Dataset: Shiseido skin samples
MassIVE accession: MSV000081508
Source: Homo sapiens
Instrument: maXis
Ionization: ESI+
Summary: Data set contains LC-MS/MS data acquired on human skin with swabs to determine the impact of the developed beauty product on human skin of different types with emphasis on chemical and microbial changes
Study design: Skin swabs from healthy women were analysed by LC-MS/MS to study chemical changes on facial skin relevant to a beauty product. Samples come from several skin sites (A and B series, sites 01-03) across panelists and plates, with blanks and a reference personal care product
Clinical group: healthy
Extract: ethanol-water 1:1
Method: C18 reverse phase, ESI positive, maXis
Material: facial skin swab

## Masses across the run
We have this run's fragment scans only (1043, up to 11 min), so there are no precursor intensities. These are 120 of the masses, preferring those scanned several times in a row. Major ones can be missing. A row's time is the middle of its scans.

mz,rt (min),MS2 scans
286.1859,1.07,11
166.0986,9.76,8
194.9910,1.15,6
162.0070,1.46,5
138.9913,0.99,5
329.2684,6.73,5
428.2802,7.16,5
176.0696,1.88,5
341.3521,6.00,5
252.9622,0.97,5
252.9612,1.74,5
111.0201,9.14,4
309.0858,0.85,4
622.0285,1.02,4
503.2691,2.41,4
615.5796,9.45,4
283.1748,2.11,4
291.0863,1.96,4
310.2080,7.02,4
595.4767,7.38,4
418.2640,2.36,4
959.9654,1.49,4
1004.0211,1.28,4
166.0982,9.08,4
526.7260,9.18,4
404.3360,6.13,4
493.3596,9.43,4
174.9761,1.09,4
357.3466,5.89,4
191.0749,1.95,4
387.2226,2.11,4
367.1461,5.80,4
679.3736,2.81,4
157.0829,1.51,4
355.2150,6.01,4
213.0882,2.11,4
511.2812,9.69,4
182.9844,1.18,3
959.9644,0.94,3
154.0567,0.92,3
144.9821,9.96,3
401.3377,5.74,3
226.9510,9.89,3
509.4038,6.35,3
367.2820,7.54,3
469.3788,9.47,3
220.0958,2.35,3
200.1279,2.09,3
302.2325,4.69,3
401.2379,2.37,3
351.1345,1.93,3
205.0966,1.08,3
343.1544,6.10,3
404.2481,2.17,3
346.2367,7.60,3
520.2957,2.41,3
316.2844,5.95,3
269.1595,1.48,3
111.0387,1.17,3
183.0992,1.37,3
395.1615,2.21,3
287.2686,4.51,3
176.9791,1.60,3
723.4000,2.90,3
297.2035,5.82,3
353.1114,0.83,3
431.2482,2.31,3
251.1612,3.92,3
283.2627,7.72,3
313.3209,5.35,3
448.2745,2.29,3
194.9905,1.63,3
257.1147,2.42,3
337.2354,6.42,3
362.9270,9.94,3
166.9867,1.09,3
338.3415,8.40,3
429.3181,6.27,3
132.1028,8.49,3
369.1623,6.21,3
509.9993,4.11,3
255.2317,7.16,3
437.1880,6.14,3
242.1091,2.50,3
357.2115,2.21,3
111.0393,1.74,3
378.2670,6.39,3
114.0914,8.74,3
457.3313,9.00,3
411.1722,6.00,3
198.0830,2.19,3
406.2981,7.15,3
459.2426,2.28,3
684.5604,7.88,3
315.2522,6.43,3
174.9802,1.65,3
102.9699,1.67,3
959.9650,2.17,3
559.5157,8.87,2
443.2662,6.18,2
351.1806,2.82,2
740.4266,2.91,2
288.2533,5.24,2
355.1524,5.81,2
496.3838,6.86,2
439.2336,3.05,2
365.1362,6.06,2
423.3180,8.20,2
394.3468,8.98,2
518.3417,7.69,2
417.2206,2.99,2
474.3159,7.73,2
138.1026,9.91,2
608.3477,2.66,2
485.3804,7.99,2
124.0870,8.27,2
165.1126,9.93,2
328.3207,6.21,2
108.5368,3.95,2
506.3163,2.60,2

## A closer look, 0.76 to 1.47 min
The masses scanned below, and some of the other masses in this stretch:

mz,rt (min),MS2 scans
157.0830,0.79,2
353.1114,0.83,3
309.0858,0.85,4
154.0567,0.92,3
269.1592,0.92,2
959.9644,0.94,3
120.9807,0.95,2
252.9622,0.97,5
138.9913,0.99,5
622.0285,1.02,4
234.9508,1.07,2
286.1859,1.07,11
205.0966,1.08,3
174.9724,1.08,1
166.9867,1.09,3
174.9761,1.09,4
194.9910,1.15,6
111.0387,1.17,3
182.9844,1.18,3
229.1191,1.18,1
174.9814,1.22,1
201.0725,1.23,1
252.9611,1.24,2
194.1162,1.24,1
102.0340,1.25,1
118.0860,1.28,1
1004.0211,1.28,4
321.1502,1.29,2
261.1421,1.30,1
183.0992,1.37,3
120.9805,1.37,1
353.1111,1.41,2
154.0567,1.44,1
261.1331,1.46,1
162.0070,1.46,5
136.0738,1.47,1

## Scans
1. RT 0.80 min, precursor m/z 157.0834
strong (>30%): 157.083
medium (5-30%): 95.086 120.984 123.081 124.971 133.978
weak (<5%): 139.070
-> Likely inorganic or metal-containing ion. A better scan would help confirm this. (p = 0.51)

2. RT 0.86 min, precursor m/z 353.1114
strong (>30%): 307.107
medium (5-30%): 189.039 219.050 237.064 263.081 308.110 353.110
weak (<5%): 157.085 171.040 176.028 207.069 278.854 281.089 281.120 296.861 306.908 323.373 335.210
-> Mass differences fit CH2O2 to 307.107. Ranked ion formulas (unconfirmed): C12H22N2O8P+ 0.11.

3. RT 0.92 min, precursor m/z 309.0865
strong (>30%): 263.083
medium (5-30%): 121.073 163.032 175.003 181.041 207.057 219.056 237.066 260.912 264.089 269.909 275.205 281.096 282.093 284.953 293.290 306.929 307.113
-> C17H13N2O4+; most likely C17H12N2O4 as [M+H]+. No structure assigned. A better scan would help confirm this. (p = 0.79).
Chance of each structure for C17H12N2O4 [M+H]+:
- 0.35 Flazin, O=C(O)c1cc2c([nH]c3ccccc32)c(-c2ccc(CO)o2)n1
- 0.65 something else
Annotated peaks:
- 207.057 = C13H7N2O+ (C4H6O3 lost)
- 237.066 = C14H9N2O2+ (C3H4O2 lost)
- 263.083 = C16H11N2O2+ (CH2O2 lost)

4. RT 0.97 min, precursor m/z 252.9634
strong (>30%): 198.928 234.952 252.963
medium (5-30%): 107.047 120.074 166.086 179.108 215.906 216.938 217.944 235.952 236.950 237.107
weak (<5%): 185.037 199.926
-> Likely inorganic or metal-containing ion. (p = 0.80)

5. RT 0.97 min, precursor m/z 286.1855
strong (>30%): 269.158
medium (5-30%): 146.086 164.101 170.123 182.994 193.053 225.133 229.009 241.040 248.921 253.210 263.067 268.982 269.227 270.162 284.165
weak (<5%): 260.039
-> C11H28NO7+; most likely C11H24O7 as [M+NH4]+. No structure assigned. A better scan would help confirm this. (p = 0.89).
Chance of each structure for C11H24O7 [M+NH4]+:
- 0.11 2-[2-[2,3-bis(2-hydroxyethoxy)propoxy]ethoxy]ethanol, OCCOCCOCC(COCCO)OCCO
- 0.11 1,3-bis[2-(2-hydroxyethoxy)ethoxy]propan-2-ol, OCCOCCOCC(O)COCCOCCO
- 0.06 OCCOCC(CO)(COCCO)COCCO
- 0.05 COCC(CO)(CO)COCC(CO)(CO)CO
- 0.67 something else
Annotated peaks:
- 225.133 = C9H21O6+ (C2H7NO lost)
- 269.158 = C11H25O7+ (NH3 lost)

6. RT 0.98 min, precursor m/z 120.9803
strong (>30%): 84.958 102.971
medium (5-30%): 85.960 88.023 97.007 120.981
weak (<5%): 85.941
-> Likely inorganic or metal-containing ion. (p = 0.80)

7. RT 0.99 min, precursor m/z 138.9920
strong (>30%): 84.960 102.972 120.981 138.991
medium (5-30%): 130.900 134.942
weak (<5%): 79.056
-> Probably not a sample metabolite as such: calcium adduct ion, CaCH7O5+. (p = 0.79)

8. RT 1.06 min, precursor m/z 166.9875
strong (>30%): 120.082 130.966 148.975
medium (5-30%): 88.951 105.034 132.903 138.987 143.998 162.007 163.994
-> Likely inorganic or metal-containing ion. A better scan would help confirm this. (p = 0.75)

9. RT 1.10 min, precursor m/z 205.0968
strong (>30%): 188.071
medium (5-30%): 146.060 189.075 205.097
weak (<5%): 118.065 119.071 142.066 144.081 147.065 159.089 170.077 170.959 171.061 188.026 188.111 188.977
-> [M+H]+ of C11H12N2O2, probably Tryptophan, NC(Cc1c[nH]c2ccccc12)C(=O)O. (p = 0.83). Likely class: Indoles and derivatives.
Chance of each structure for C11H12N2O2 [M+H]+:
- 0.83 Tryptophan, NC(Cc1c[nH]c2ccccc12)C(=O)O
- 0.17 something else
Annotated peaks:
- 144.081 = C10H10N+ (CH3NO2 lost)
- 146.060 = C9H8NO+ (C2H5NO lost)
- 188.071 = C11H10NO2+ (NH3 lost)
- 205.097 = precursor

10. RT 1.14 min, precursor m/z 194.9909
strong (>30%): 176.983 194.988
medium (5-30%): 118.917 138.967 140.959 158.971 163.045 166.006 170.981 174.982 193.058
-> Ion formula probably C6H4NaO6+. A better scan would help confirm this.

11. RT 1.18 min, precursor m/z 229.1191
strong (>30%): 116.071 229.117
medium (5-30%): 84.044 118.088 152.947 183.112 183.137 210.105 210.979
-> [M+H]+ of C10H16N2O4; a weak lead is Pyroglutamylvaline, CC(C)C(NC(=O)C1CCC(=O)N1)C(=O)O or something close to it. (p = 0.54). Likely class: Carboxylic acids and derivatives.
Chance of each structure for C10H16N2O4 [M+H]+:
- 0.22 Pyroglutamylvaline, CC(C)C(NC(=O)C1CCC(=O)N1)C(=O)O
- 0.05 Hydroxyprolyl-Proline, O=C(O)C1CCCN1C(=O)C1CC(O)CN1
- 0.73 something else
Annotated peaks:
- 84.044 = C4H6NO+ (C6H11NO3 lost)
- 116.071 = C5H10NO2+ (C5H7NO2 lost)
- 118.088 = C5H12NO2+ (C5H5NO2 lost)
- 183.112 = C9H15N2O2+ (CH2O2 lost)
- 229.117 = precursor

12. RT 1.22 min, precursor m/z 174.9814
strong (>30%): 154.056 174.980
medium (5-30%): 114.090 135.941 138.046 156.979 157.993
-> Likely inorganic or metal-containing ion. A better scan would help confirm this. (p = 0.74)

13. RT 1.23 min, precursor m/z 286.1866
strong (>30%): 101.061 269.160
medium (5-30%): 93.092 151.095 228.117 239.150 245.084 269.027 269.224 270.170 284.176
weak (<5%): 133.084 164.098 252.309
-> C11H28NO7+; most likely C11H24O7 as [M+NH4]+. No structure assigned. A better scan would help confirm this. (p = 0.89).
Chance of each structure for C11H24O7 [M+NH4]+:
- 0.22 1,3-bis[2-(2-hydroxyethoxy)ethoxy]propan-2-ol, OCCOCCOCC(O)COCCOCCO
- 0.08 OCCOCC(CO)(COCCO)COCCO
- 0.04 COCC(O)COCC(O)COCC(O)COC
- 0.03 COCC(CO)(CO)COCC(CO)(CO)CO
- 0.03 OCCOCCOCCOCC(CO)(CO)CO
- 0.60 something else
Annotated peaks:
- 101.061 = C5H9O2+
- 239.150 = C10H23O6+ (CH5NO lost)
- 269.160 = C11H25O7+ (NH3 lost)

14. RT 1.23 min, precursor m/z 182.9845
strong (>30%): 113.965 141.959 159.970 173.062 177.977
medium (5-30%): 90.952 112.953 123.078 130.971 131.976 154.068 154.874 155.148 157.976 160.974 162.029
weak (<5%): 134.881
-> Likely inorganic or metal-containing ion. (p = 0.80)

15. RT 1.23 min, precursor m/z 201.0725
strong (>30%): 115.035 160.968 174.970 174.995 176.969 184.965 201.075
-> Likely inorganic or metal-containing ion. A better scan would help confirm this. (p = 0.77)

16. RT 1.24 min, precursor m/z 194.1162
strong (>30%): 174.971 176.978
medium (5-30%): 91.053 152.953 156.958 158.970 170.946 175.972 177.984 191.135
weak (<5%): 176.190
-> Ion formula probably C11H16NO2+. A better scan would help confirm this. Some main peaks are unassigned, so the spectrum may be mixed.

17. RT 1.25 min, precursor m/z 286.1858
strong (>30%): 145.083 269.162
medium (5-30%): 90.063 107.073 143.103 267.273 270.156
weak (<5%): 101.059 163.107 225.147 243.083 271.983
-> C11H28NO7+; most likely C11H24O7 as [M+NH4]+. No structure assigned. A better scan would help confirm this. (p = 0.88).
Chance of each structure for C11H24O7 [M+NH4]+:
- 0.11 2-[2-[2,3-bis(2-hydroxyethoxy)propoxy]ethoxy]ethanol, OCCOCCOCC(COCCO)OCCO
- 0.11 1,3-bis[2-(2-hydroxyethoxy)ethoxy]propan-2-ol, OCCOCCOCC(O)COCCOCCO
- 0.06 OCCOCC(CO)(COCCO)COCCO
- 0.05 COCC(CO)(CO)COCC(CO)(CO)CO
- 0.67 something else
Annotated peaks:
- 101.059 = C5H9O2+
- 269.162 = C11H25O7+ (NH3 lost)
- 270.156 = C10H24NO7+ (CH4 lost)

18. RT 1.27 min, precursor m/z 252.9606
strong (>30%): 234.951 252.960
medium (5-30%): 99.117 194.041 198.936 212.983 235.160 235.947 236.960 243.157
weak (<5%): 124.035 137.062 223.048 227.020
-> Likely inorganic or metal-containing ion. A better scan would help confirm this. (p = 0.72)

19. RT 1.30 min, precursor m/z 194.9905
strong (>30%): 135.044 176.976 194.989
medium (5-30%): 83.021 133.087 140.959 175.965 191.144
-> Ion formula probably C6H4NaO6+. A better scan would help confirm this.

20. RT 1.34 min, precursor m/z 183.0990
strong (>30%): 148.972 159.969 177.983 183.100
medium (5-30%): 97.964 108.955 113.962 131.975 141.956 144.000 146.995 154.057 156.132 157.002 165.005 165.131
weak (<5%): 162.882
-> Likely inorganic or metal-containing ion. A better scan would help confirm this. (p = 0.77)

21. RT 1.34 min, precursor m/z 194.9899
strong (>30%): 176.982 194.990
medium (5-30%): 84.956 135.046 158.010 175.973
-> Composition C6H4NaO6+; not identified further. A better scan would help confirm this.

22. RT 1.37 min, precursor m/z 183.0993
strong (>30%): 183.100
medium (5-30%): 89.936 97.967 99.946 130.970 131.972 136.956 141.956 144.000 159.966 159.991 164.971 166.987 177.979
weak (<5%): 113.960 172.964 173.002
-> Likely inorganic or metal-containing ion. (p = 0.80)

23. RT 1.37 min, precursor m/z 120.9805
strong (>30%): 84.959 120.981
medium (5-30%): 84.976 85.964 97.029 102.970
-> Likely inorganic or metal-containing ion. A better scan would help confirm this. (p = 0.77)

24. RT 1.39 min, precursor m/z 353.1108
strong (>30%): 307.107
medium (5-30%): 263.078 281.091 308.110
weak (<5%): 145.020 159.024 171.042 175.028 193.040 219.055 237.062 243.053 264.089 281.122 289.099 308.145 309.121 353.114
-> Ion formula probably C19H17N2O5+. A better scan would help confirm this. (p = 0.71).
Annotated peaks:
- 281.091 = C16H13N2O3+ (C3H4O2 lost)
- 307.107 = C18H15N2O3+ (CH2O2 lost)
- 353.114 = precursor

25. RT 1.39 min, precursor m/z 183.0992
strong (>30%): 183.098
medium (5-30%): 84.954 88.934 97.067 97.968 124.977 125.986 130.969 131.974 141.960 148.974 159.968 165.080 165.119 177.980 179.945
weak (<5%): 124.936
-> Likely inorganic or metal-containing ion. A better scan would help confirm this. (p = 0.77)

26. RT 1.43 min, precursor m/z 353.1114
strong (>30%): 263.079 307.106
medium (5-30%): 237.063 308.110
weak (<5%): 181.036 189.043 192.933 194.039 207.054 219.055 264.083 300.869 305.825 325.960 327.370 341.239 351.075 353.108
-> Ion formula probably C19H17N2O5+. A better scan would help confirm this. (p = 0.69).
Annotated peaks:
- 307.106 = C18H15N2O3+ (CH2O2 lost)

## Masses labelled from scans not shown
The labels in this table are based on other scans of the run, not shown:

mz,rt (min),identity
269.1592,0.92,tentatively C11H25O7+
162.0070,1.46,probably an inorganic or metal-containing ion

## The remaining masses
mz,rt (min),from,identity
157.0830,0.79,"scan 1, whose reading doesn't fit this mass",unlabelled
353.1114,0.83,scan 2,unlabelled
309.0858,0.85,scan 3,probably C17H12N2O4 [M+H]+
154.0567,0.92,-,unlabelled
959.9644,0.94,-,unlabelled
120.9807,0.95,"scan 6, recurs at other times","probably an inorganic or metal-containing ion (perhaps background, or a peak's tail)"
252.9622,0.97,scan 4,probably an inorganic or metal-containing ion
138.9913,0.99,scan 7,probably a calcium adduct ion
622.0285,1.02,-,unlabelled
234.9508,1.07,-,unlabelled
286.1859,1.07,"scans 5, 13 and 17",probably C11H24O7 [M+NH4]+
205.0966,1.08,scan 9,"likely Tryptophan, C11H12N2O2 [M+H]+"
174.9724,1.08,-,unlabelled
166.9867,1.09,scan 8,probably an inorganic or metal-containing ion
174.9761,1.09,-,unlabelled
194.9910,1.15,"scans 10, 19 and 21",tentatively C6H4NaO6+
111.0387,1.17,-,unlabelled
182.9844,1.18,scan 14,probably an inorganic or metal-containing ion
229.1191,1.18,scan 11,"tentatively Pyroglutamylvaline or an isomer, C10H16N2O4 [M+H]+"
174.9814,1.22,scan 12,probably an inorganic or metal-containing ion
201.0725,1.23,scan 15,probably an inorganic or metal-containing ion
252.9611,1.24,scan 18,probably an inorganic or metal-containing ion
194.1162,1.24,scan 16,tentatively C11H16NO2+ (the spectrum may be mixed)
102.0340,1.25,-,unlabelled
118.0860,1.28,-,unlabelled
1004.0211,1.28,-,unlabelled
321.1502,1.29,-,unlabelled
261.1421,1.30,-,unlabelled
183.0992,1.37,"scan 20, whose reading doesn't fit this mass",unlabelled
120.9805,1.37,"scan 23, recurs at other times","probably an inorganic or metal-containing ion (perhaps background, or a peak's tail)"
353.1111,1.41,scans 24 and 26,tentatively C19H17N2O5+
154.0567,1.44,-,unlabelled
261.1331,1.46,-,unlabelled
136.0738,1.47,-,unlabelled